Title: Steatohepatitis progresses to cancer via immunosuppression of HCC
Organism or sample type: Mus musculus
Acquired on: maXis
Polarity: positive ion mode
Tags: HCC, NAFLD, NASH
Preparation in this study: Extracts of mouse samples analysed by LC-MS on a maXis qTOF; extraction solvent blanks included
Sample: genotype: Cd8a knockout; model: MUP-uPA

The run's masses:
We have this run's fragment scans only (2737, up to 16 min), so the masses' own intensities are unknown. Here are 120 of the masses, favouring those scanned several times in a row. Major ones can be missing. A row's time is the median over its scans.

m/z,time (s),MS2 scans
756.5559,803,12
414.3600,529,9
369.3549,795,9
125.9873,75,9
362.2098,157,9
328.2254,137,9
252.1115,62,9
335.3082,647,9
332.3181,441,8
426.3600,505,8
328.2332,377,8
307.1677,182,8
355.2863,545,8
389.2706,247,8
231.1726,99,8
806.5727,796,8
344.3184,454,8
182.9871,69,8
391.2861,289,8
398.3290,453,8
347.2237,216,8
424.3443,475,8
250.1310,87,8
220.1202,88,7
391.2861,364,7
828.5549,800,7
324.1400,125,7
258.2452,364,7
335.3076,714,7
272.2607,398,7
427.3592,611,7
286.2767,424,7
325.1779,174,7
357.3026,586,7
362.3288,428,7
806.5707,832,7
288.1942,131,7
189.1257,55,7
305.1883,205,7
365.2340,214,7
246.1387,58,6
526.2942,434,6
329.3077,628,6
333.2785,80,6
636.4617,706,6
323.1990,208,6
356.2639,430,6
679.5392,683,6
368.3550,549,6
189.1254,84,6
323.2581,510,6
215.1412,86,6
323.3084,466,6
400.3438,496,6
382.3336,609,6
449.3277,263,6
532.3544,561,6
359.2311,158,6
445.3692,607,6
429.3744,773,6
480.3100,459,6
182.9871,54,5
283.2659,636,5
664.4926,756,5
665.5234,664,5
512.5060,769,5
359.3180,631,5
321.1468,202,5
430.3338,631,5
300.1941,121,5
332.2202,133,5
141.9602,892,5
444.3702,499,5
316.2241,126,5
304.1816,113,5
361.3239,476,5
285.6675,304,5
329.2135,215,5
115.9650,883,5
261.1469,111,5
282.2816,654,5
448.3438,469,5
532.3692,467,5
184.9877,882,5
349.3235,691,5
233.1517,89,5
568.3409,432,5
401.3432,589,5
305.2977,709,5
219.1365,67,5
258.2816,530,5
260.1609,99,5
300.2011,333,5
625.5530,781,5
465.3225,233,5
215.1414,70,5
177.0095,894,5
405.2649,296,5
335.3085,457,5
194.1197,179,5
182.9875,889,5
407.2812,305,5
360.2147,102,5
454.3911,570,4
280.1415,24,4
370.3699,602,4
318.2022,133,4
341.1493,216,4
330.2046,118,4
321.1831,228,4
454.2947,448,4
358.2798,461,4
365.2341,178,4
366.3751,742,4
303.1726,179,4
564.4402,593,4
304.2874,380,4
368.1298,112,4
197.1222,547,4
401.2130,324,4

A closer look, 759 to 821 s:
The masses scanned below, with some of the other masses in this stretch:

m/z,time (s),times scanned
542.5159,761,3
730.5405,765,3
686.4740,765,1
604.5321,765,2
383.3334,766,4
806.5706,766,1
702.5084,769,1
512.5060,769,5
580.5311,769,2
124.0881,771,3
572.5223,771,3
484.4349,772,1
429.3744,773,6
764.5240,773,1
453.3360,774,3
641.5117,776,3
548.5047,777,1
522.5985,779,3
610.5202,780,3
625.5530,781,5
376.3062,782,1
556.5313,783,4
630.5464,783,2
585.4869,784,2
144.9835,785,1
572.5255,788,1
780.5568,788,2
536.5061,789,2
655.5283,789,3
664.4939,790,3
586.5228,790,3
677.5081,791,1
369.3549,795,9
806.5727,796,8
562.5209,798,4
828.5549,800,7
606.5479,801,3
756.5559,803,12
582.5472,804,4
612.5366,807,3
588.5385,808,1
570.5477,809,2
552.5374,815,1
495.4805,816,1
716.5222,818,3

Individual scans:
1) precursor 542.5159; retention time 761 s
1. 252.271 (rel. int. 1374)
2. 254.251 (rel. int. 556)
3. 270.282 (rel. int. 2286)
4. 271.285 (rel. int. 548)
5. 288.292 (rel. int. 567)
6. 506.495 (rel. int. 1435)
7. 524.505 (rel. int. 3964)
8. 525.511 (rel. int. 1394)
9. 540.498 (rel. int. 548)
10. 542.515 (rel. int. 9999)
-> Likely formula C33H67NO4 ([M+H]+, ion C33H68NO4+).
Fragment ions: 252.271 C17H34N+; 254.251 C16H32NO+; 270.282 C17H36NO+; 288.292 C17H38NO2+; 506.495 C33H64NO2+ (loss of 2 H2O); 524.505 C33H66NO3+ (loss of H2O); 542.515 C33H68NO4+ precursor

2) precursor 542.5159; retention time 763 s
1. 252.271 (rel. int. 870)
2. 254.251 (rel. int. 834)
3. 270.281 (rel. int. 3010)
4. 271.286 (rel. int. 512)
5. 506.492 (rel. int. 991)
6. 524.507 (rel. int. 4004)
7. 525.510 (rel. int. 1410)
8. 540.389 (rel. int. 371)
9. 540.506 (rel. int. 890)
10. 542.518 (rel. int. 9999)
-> Likely formula C33H67NO4 ([M+H]+, ion C33H68NO4+). Likely class: Sphingolipids.
Fragment ions: 252.271 C17H34N+; 254.251 C16H32NO+; 270.281 C17H36NO+; 506.492 C33H64NO2+ (loss of 2 H2O); 524.507 C33H66NO3+ (loss of H2O); 542.518 C33H68NO4+ precursor

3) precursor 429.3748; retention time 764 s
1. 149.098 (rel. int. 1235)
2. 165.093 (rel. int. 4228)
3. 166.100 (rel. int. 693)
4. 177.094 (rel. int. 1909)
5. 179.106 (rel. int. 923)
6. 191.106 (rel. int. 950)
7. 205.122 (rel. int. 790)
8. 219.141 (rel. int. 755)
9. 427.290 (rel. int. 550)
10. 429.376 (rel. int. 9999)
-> Ion formula C29H49O2+; adduct and structure open.
Fragment ions: 149.098 C10H13O+; 165.093 C10H13O2+; 177.094 C11H13O2+; 179.106 C11H15O2+; 205.122 C13H17O2+; 219.141 C14H19O2+; 429.376 C29H49O2+ precursor

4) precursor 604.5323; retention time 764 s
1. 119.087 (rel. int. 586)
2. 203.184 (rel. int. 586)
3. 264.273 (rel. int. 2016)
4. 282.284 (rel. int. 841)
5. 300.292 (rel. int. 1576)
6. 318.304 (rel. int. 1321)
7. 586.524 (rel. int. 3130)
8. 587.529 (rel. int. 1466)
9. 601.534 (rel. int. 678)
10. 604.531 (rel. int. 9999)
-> Likely formula C38H69NO4 ([M+H]+, ion C38H70NO4+).
Fragment ions: 119.087 C9H11+; 264.273 C18H34N+; 282.284 C18H36NO+; 300.292 C18H38NO2+; 318.304 C18H40NO3+; 586.524 C38H68NO3+ (loss of H2O); 604.531 C38H70NO4+ precursor

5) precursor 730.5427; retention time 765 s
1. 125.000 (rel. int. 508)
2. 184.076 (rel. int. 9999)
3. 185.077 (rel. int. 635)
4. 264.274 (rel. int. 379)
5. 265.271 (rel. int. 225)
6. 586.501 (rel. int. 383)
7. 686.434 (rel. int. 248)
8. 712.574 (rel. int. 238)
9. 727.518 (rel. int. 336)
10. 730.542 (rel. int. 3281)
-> PC 32:2, C40H76NO8P, [M+H]+; phosphatidylcholine by its class-specific fragments. Sum composition; the individual chains are not resolved.
Fragment ions: 125.000 C2H6O4P+; 730.542 C40H77NO8P+ precursor

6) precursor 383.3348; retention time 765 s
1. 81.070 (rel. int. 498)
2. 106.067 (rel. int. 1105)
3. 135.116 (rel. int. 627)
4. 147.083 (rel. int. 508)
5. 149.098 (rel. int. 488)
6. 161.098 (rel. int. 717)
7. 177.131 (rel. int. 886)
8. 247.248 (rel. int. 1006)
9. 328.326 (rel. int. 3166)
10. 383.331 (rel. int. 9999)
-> Best ion formula, uncertain: C27H43O+. A better scan would help confirm this.

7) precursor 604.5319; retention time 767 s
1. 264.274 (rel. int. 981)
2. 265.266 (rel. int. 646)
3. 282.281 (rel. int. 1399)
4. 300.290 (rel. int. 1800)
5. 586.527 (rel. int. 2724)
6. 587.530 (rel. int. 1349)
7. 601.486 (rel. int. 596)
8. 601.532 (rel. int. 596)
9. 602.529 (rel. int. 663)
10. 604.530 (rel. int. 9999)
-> Best ion formula, uncertain: C38H70NO4+. Likely class: Sphingolipids.
Fragment ions: 282.281 C18H36NO+; 300.290 C18H38NO2+; 586.527 C38H68NO3+ (loss of H2O); 604.530 C38H70NO4+ precursor

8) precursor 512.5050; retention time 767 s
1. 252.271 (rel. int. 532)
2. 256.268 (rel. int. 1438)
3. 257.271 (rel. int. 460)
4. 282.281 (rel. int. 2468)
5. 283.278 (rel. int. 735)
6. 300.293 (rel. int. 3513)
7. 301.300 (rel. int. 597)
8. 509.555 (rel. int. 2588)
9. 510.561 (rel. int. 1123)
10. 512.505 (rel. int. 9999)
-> Best ion formula, uncertain: C32H66NO3+.
Fragment ions: 252.271 C17H34N+; 256.268 C16H34NO+; 282.281 C18H36NO+; 300.293 C18H38NO2+; 512.505 C32H66NO3+ precursor

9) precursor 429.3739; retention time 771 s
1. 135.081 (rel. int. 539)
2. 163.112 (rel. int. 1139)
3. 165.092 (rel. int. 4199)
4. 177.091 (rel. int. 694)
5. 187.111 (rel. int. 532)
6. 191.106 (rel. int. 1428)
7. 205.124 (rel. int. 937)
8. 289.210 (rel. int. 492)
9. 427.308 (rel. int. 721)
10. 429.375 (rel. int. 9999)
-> Ion formula C29H49O2+; adduct and structure open.
Fragment ions: 135.081 C9H11O+; 163.112 C11H15O+; 165.092 C10H13O2+; 177.091 C11H13O2+; 187.111 C13H15O+; 191.106 C12H15O2+; 205.124 C13H17O2+; 429.375 C29H49O2+ precursor

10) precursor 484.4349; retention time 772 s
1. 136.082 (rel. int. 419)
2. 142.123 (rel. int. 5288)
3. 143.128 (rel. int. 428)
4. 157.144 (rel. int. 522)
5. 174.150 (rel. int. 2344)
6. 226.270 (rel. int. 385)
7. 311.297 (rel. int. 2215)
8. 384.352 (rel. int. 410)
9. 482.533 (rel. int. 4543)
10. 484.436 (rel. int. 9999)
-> Best ion formula, uncertain: C29H58NO4+. A better scan would help confirm this.
Fragment ions: 142.123 C8H16NO+; 174.150 C9H20NO2+; 311.297 C20H39O2+; 384.352 C23H46NO3+; 484.436 C29H58NO4+ precursor

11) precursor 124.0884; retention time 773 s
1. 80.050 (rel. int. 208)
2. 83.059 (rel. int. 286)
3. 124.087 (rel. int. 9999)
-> Ion formula C6H10N3+; adduct and structure open. A better scan would help confirm this.

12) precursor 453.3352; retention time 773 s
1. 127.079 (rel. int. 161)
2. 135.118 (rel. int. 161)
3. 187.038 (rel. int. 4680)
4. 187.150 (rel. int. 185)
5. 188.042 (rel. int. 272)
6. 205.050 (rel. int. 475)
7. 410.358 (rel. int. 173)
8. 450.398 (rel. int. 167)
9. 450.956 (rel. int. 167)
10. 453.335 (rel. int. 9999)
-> Best ion formula, uncertain: C28H46NaO3+.
Fragment ions: 187.038 C9H8NaO3+; 453.335 C28H46NaO3+ precursor
Structure candidates for C28H46O3 [M+Na]+, most likely first: Cc1c(O)cc2c(c1C=O)OC(C)(CCCC(C)CCCC(C)CCCC(C)C)CC2 0.11; Cc1cc(O)c(C=O)c2c1OC(C)(CCCC(C)CCCC(C)CCCC(C)C)CC2 0.10; CC(=O)c1c(O)ccc2c1OC(C)(CCCC(C)CCCC(C)CCCC(C)C)CC2 0.06; CC(=O)c1cc2c(cc1O)OC(C)(CCCC(C)CCCC(C)CCCC(C)C)CC2 0.04; something else 0.69

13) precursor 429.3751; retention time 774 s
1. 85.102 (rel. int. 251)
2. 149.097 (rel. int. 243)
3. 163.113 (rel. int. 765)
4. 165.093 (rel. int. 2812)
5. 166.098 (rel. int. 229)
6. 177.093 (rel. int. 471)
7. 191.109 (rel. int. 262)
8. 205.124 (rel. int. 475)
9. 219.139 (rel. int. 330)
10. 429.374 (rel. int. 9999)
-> Ion formula C29H49O2+; adduct and structure open. Likely class: Prenol lipids.
Fragment ions: 85.102 C6H13+; 149.097 C10H13O+; 163.113 C11H15O+; 165.093 C10H13O2+; 177.093 C11H13O2+; 191.109 C12H15O2+; 205.124 C13H17O2+; 219.139 C14H19O2+; 429.374 C29H49O2+ precursor
Structure candidates, most likely first: Cc1c(C)c2c(c(C)c1O)C=CC(C)(CCCC(C)CCCC(C)CCCC(C)C)O2 as [M+H]+ 0.12; Tocopherylquinone, CC1=C(C)C(=O)C(CCC(C)(O)CCCC(C)CCCC(C)CCCC(C)C)=C(C)C1=O as [M+H-H2O]+ 0.09; Cc1c(C)c2c(c(C)c1O)CCC(C)(CCCC(C)CCCC(C)CCCC(C)(C)O)O2 as [M+H-H2O]+ 0.04; 13-hydroxy-alpha-tocopherol, Cc1c(C)c2c(c(C)c1O)CCC(C)(CCCC(C)CCCC(C)CCCC(C)CO)O2 as [M+H-H2O]+ 0.03; something else 0.72

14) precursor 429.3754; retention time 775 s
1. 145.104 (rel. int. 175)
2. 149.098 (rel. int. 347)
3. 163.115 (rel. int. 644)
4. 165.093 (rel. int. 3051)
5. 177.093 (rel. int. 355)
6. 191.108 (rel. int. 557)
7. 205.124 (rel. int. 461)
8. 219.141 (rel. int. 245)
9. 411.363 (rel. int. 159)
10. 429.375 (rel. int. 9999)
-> Ion formula C29H49O2+; adduct and structure open. Likely class: Prenol lipids.
Fragment ions: 145.104 C11H13+; 149.098 C10H13O+; 163.115 C11H15O+; 165.093 C10H13O2+; 177.093 C11H13O2+; 191.108 C12H15O2+; 205.124 C13H17O2+; 219.141 C14H19O2+; 411.363 C29H47O+ (loss of H2O); 429.375 C29H49O2+ precursor
Structure candidates, most likely first: Cc1c(C)c2c(c(C)c1O)C=CC(C)(CCCC(C)CCCC(C)CCCC(C)C)O2 as [M+H]+ 0.12; Tocopherylquinone, CC1=C(C)C(=O)C(CCC(C)(O)CCCC(C)CCCC(C)CCCC(C)C)=C(C)C1=O as [M+H-H2O]+ 0.09; Cc1c(C)c2c(c(C)c1O)CCC(C)(CCCC(C)CCCC(C)CCCC(C)(C)O)O2 as [M+H-H2O]+ 0.04; 13-hydroxy-alpha-tocopherol, Cc1c(C)c2c(c(C)c1O)CCC(C)(CCCC(C)CCCC(C)CCCC(C)CO)O2 as [M+H-H2O]+ 0.03; something else 0.72

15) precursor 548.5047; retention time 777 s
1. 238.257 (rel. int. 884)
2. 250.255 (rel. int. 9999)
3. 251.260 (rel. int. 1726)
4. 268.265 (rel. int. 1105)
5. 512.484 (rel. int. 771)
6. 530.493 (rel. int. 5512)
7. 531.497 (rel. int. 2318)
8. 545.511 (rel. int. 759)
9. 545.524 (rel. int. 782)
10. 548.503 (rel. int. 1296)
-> Likely formula C35H65NO3 ([M+H]+, ion C35H66NO3+).
Fragment ions: 238.257 C16H32N+; 250.255 C17H32N+; 268.265 C17H34NO+; 512.484 C35H62NO+ (loss of 2 H2O); 530.493 C35H64NO2+ (loss of H2O); 548.503 C35H66NO3+ precursor

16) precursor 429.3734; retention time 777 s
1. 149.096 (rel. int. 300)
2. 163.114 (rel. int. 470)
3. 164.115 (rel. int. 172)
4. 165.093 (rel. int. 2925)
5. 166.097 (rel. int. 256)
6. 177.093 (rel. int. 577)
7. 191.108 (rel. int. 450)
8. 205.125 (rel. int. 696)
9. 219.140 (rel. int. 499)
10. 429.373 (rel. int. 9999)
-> Likely formula C29H48O2 ([M+H]+, ion C29H49O2+). Likely class: Prenol lipids.
Fragment ions: 149.096 C10H13O+; 163.114 C11H15O+; 165.093 C10H13O2+; 177.093 C11H13O2+; 191.108 C12H15O2+; 205.125 C13H17O2+; 219.140 C14H19O2+; 429.373 C29H49O2+ precursor

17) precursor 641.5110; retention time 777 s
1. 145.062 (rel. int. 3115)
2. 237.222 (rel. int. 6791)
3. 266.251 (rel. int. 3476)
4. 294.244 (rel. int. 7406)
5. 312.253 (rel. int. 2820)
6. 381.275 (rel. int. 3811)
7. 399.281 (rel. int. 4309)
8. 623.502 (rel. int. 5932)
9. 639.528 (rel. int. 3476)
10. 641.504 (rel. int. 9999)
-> Mass differences fit H2O to 623.502. Tentative formulas, best first: C36H69N2O7+ 0.44. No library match.

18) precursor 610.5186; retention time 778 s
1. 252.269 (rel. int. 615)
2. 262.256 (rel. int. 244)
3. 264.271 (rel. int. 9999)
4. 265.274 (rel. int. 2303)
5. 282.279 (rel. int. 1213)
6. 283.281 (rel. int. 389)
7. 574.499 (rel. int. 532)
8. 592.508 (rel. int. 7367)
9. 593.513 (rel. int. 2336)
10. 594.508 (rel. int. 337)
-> Probably Cer 40:7;O2, C40H67NO3, as [M+H]+.
Fragment ions: 252.269 C17H34N+; 264.271 C18H34N+; 282.279 C18H36NO+; 574.499 C40H64NO+ (loss of 2 H2O); 592.508 C40H66NO2+ (loss of H2O)

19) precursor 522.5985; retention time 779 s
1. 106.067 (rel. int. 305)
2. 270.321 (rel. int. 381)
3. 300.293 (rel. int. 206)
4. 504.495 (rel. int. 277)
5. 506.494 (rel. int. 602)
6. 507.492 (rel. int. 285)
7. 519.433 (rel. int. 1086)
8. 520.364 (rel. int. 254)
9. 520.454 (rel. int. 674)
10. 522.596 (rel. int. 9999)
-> No confident formula. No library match.

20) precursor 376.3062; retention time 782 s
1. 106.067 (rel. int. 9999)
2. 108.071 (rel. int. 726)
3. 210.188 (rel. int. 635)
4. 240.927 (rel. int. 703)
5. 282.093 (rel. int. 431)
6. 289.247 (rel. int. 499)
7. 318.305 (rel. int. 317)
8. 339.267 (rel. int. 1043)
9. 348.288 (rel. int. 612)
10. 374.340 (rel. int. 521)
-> Tentative formulas, best first: C20H42NO5+ 0.34. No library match.

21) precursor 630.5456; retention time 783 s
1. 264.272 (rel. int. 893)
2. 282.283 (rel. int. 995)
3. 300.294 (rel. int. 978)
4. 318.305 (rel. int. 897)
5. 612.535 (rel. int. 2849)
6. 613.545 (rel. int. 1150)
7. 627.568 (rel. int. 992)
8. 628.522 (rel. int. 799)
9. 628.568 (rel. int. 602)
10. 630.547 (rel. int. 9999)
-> Best ion formula, uncertain: C40H72NO4+.
Fragment ions: 264.272 C18H34N+; 282.283 C18H36NO+; 300.294 C18H38NO2+; 318.305 C18H40NO3+; 612.535 C40H70NO3+ (loss of H2O); 630.547 C40H72NO4+ precursor

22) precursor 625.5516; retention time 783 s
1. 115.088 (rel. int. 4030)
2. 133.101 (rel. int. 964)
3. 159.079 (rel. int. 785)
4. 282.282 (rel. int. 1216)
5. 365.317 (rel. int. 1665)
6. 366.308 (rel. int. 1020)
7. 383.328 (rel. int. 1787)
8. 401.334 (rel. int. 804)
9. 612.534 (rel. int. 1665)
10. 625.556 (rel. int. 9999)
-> Likely formula C37H72N2O5 ([M+H]+, ion C37H73N2O5+). Likely class: Carboxylic acids and derivatives.
Fragment ions: 115.088 C5H11N2O+; 133.101 C10H13+; 159.079 C6H11N2O3+; 282.282 C18H36NO+; 365.317 C22H41N2O2+; 383.328 C22H43N2O3+; 401.334 C23H45O5+; 625.556 C37H73N2O5+ precursor
Structure candidates for C37H72N2O5 [M+H]+, most likely first: Ornithine-containing lipid, CC(C)CCCCCCCCCCCC(=O)OC(CCCCCCCCCCCC(C)C)CC(=O)NC(CCCN)C(=O)O 0.20; NAOrn 15:0/17:0, CCCCCCCCCCCCCCC(=O)OC(CCCCCCCC)CCCCCCCC(=O)NC(CCCN)C(=O)O 0.15; 5-amino-2-(7-icosanoyloxydodecanoylamino)pentanoic acid, CCCCCCCCCCCCCCCCCCCC(=O)OC(CCCCC)CCCCCC(=O)NC(CCCN)C(=O)O 0.05; CCCCCCCCCCCCCCCC(=O)OC(CCCCCCCC)CCCCCCC(=O)NC(CCCN)C(=O)O 0.05; 5-amino-2-(9-decanoyloxydocosanoylamino)pentanoic acid, CCCCCCCCCCCCCC(CCCCCCCC(=O)NC(CCCN)C(=O)O)OC(=O)CCCCCCCCC 0.03; something else 0.52

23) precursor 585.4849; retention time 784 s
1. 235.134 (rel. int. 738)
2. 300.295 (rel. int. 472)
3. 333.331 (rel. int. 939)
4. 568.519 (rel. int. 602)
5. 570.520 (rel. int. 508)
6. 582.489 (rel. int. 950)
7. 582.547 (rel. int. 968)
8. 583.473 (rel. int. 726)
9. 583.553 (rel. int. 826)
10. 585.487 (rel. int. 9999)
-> Best ion formula, uncertain: C38H65O4+. A better scan would help confirm this.

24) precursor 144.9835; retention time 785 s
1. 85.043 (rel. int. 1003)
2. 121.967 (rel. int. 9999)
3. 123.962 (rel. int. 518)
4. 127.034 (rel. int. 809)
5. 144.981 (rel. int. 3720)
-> Likely inorganic or metal-containing ion.

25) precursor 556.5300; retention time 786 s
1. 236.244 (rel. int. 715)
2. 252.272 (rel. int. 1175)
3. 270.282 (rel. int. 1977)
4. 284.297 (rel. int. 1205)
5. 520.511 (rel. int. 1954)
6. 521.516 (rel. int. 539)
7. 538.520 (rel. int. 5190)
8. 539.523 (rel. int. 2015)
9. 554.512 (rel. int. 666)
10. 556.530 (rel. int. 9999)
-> Probably Cer 34:0;O3, C34H69NO4, as [M+H]+.
Fragment ions: 252.272 C17H34N+; 270.282 C17H36NO+; 284.297 C18H38NO+; 520.511 C34H66NO2+ (loss of 2 H2O); 538.520 C34H68NO3+ (loss of H2O); 556.530 C34H70NO4+ precursor

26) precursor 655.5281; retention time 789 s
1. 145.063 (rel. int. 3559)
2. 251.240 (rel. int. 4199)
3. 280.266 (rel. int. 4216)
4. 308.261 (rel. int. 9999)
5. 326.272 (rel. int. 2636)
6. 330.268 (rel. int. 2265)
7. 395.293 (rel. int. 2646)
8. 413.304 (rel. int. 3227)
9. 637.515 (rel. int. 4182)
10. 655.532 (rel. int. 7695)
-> Likely formula C37H70N2O7 ([M+H]+, ion C37H71N2O7+).
Fragment ions: 145.063 C5H9N2O3+; 251.240 C17H31O+; 280.266 C18H34NO+; 308.261 C19H34NO2+; 326.272 C19H36NO3+; 330.268 C18H36NO4+; 395.293 C22H39N2O4+; 413.304 C22H41N2O5+; 637.515 C37H69N2O6+ (loss of H2O); 655.532 C37H71N2O7+ precursor

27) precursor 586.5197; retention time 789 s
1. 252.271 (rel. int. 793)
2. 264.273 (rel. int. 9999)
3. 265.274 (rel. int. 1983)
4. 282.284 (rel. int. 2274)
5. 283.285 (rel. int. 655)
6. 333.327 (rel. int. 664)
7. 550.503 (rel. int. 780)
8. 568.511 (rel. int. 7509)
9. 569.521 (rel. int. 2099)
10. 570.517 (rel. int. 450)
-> Tentatively the lipid Cer 38:5;O2 (C38H67NO3, [M+H]+).
Fragment ions: 252.271 C17H34N+; 264.273 C18H34N+; 282.284 C18H36NO+; 550.503 C38H64NO+ (loss of 2 H2O); 568.511 C38H66NO2+ (loss of H2O)

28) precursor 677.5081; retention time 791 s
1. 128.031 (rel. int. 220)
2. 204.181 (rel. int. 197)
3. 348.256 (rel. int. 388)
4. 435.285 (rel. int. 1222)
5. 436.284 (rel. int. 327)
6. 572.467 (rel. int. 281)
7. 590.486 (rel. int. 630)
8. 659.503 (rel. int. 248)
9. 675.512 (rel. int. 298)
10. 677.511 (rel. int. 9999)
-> Comes out with scan 26, and together they fit one molecule, C37H70N2O7, as [M+H]+ there and [M+Na]+ here. The ion is then C37H70N2NaO7+.
Fragment ions: 435.285 C22H40N2NaO5+; 659.503 C37H68N2NaO6+ (loss of H2O); 677.511 C37H70N2NaO7+ precursor

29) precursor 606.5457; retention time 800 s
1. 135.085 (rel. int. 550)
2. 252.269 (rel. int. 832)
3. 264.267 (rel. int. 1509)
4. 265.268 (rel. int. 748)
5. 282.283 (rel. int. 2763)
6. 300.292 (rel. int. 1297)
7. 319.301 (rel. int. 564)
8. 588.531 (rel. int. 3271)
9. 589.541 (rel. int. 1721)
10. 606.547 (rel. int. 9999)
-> Best ion formula, uncertain: C38H72NO4+. Likely class: Sphingolipids.
Fragment ions: 252.269 C17H34N+; 282.283 C18H36NO+; 300.292 C18H38NO2+; 319.301 C22H39O+; 606.547 C38H72NO4+ precursor

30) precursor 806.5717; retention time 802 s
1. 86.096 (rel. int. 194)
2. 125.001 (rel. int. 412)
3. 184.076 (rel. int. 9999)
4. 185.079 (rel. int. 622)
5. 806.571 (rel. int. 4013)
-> [M+H]+ of PC 38:6, C46H80NO8P.
Fragment ions: 125.001 C2H6O4P+

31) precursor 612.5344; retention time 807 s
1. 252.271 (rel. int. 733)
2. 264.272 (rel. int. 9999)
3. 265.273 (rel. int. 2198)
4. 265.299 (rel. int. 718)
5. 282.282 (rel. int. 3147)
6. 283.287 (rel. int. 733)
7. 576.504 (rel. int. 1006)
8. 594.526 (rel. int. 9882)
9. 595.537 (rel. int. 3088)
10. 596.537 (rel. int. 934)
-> Tentatively the lipid Cer 40:6;O2 (C40H69NO3, [M+H]+).
Fragment ions: 252.271 C17H34N+; 264.272 C18H34N+; 282.282 C18H36NO+; 594.526 C40H68NO2+ (loss of H2O)

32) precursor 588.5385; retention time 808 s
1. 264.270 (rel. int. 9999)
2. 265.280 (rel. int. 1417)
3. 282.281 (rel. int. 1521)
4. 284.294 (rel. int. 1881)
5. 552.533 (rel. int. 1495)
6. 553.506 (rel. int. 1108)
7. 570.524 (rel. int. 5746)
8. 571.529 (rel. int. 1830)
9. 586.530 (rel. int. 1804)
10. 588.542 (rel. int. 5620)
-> Probably Cer 38:4;O2, C38H69NO3, as [M+H]+.
Fragment ions: 264.270 C18H34N+; 282.281 C18H36NO+; 284.294 C18H38NO+; 553.506 C38H65O2+ (loss of H2O + NH3); 570.524 C38H68NO2+ (loss of H2O); 588.542 C38H70NO3+ precursor

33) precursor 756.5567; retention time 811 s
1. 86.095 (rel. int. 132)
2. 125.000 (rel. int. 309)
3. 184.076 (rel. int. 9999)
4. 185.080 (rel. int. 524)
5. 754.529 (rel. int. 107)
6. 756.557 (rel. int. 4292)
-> PC 34:3, C42H78NO8P, [M+H]+; phosphatidylcholine by its class-specific fragments. Sum composition; the individual chains are not resolved.

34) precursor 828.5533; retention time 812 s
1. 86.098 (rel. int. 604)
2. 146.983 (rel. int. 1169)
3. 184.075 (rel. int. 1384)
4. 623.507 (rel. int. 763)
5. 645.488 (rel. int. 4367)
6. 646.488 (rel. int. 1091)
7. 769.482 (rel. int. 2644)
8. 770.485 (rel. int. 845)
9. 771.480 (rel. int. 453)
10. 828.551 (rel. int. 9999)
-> Elutes with scan 30, and together they fit one molecule, C46H80NO8P, as [M+H]+ there and [M+Na]+ here. That would make the ion C46H80NNaO8P+.
Fragment ions: 86.098 C5H12N+; 146.983 C2H5NaO4P+; 769.482 C43H71NaO8P+ (loss of C3H9N); 828.551 C46H80NNaO8P+ precursor

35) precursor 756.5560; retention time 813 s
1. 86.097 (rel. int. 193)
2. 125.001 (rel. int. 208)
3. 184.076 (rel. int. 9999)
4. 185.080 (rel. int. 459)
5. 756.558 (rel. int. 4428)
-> Likely formula C42H78NO8P ([M+H]+, ion C42H79NO8P+). Likely class: Glycerophospholipids.

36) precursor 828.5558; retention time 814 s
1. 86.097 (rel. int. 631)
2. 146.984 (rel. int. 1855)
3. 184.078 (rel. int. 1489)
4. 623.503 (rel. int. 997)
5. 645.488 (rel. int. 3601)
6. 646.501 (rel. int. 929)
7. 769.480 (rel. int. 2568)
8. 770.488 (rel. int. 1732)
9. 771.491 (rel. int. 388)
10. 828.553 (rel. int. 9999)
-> Comes out with scan 30, and together they fit one molecule, C46H80NO8P, as [M+H]+ there and [M+Na]+ here. That would make the ion C46H80NNaO8P+.
Fragment ions: 86.097 C5H12N+; 184.078 C12H10NO+; 769.480 C43H71NaO8P+ (loss of C3H9N); 828.553 C46H80NNaO8P+ precursor

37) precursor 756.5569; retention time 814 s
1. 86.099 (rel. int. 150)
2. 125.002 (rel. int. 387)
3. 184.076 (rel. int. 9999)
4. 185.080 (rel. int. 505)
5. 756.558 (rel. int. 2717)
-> Likely formula C42H78NO8P ([M+H]+, ion C42H79NO8P+). Likely class: Glycerophospholipids.

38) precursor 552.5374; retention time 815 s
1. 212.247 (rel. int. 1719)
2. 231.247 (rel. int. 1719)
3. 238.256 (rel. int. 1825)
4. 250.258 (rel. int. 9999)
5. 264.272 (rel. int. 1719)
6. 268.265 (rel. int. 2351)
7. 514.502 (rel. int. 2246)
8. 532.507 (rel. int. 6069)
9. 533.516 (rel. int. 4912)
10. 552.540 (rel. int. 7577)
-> Best ion formula, uncertain: C35H70NO3+.

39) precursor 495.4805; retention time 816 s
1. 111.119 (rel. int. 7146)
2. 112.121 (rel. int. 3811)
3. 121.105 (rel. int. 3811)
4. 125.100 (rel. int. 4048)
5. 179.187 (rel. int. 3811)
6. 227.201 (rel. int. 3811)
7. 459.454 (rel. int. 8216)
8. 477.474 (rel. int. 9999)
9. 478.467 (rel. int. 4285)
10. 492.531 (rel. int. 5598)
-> Best ion formula, uncertain: C32H63O3+.

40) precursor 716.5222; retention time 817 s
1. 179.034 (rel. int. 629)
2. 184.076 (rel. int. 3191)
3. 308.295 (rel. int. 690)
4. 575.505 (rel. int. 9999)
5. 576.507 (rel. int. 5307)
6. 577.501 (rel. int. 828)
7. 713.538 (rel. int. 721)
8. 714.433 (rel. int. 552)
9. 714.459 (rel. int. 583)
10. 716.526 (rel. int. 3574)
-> Ion formula C39H75NO8P+; adduct and structure open. Likely class: Glycerophospholipids.
Fragment ions: 179.034 C9H7O4+; 308.295 C20H38NO+; 575.505 C37H67O4+; 576.507 C36H66NO4+; 577.501 C33H70O5P+; 716.526 C39H75NO8P+ precursor

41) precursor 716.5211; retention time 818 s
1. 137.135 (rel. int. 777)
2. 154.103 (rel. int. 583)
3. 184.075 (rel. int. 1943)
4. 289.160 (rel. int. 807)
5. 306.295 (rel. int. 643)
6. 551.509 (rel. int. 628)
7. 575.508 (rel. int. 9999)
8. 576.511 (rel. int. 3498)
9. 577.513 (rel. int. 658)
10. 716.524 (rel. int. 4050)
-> Best ion formula, uncertain: C39H75NO8P+. Likely class: Glycerophospholipids.
Fragment ions: 137.135 C10H17+; 184.075 C5H15NO4P+; 551.509 C35H67O4+; 575.508 C37H67O4+; 716.524 C39H75NO8P+ precursor

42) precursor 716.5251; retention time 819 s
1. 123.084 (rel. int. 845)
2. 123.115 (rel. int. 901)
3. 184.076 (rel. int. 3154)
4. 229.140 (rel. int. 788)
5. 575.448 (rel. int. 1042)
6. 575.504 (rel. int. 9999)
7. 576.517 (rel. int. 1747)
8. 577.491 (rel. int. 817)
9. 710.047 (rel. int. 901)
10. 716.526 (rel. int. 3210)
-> Ion formula C39H75NO8P+; adduct and structure open. Likely class: Glycerophospholipids.
Fragment ions: 575.448 C32H64O6P+; 575.504 C37H67O4+; 576.517 C33H71NO4P+; 577.491 C36H65O5+; 716.526 C39H75NO8P+ precursor

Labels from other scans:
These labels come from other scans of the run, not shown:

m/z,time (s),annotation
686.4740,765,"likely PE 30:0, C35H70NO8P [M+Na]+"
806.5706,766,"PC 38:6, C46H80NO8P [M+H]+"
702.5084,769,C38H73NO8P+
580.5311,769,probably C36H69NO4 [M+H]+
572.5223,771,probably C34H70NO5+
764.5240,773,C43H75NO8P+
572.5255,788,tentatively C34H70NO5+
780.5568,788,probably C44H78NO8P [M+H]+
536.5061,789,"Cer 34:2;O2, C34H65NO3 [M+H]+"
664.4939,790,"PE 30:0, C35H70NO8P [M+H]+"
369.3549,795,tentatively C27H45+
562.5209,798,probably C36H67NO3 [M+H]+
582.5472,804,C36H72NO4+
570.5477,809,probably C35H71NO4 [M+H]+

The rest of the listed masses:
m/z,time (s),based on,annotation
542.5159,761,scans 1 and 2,probably C33H67NO4 [M+H]+
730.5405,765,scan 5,"PC 32:2, C40H76NO8P [M+H]+"
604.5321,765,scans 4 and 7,probably C38H69NO4 [M+H]+
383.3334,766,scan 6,tentatively C27H43O+
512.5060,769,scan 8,tentatively C32H66NO3+
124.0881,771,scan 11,probably C6H10N3+
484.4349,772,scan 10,tentatively C29H58NO4+
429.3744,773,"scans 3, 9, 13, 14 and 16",probably C29H48O2 [M+H]+
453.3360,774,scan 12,tentatively C28H46NaO3+
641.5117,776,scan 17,unknown
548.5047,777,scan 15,probably C35H65NO3 [M+H]+
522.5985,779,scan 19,unknown
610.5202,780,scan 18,"likely Cer 40:7;O2, C40H67NO3 [M+H]+"
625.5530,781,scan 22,probably C37H72N2O5 [M+H]+
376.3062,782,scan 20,unknown
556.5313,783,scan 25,"likely Cer 34:0;O3, C34H69NO4 [M+H]+"
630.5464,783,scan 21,tentatively C40H72NO4+
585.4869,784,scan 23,tentatively C38H65O4+
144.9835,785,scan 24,probably an inorganic or metal-containing ion
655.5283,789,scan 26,probably C37H70N2O7 [M+H]+
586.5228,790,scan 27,"tentatively Cer 38:5;O2, C38H67NO3 [M+H]+"
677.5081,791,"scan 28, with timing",probably [M+Na]+ of the molecule that gives 655.5283 (C37H70N2O7)
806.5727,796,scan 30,"PC 38:6, C46H80NO8P [M+H]+"
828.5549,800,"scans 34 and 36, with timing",probably [M+Na]+ of the molecule that gives 806.5727 (PC 38:6)
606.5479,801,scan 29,tentatively C38H72NO4+
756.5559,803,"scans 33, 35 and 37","PC 34:3, C42H78NO8P [M+H]+"
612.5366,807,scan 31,"tentatively Cer 40:6;O2, C40H69NO3 [M+H]+"
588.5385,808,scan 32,"likely Cer 38:4;O2, C38H69NO3 [M+H]+"
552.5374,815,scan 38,tentatively C35H70NO3+
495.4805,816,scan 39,tentatively C32H63O3+
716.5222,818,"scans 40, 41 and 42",C39H75NO8P+

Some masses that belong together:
- At 789 s, 2 masses probably come from one molecule, C37H70N2O7: 655.5283 [M+H]+ and 677.5081 [M+Na]+.
- At 796 s, 2 masses probably come from one molecule, PC 38:6 (C46H80NO8P): 806.5727 [M+H]+ and 828.5549 [M+Na]+.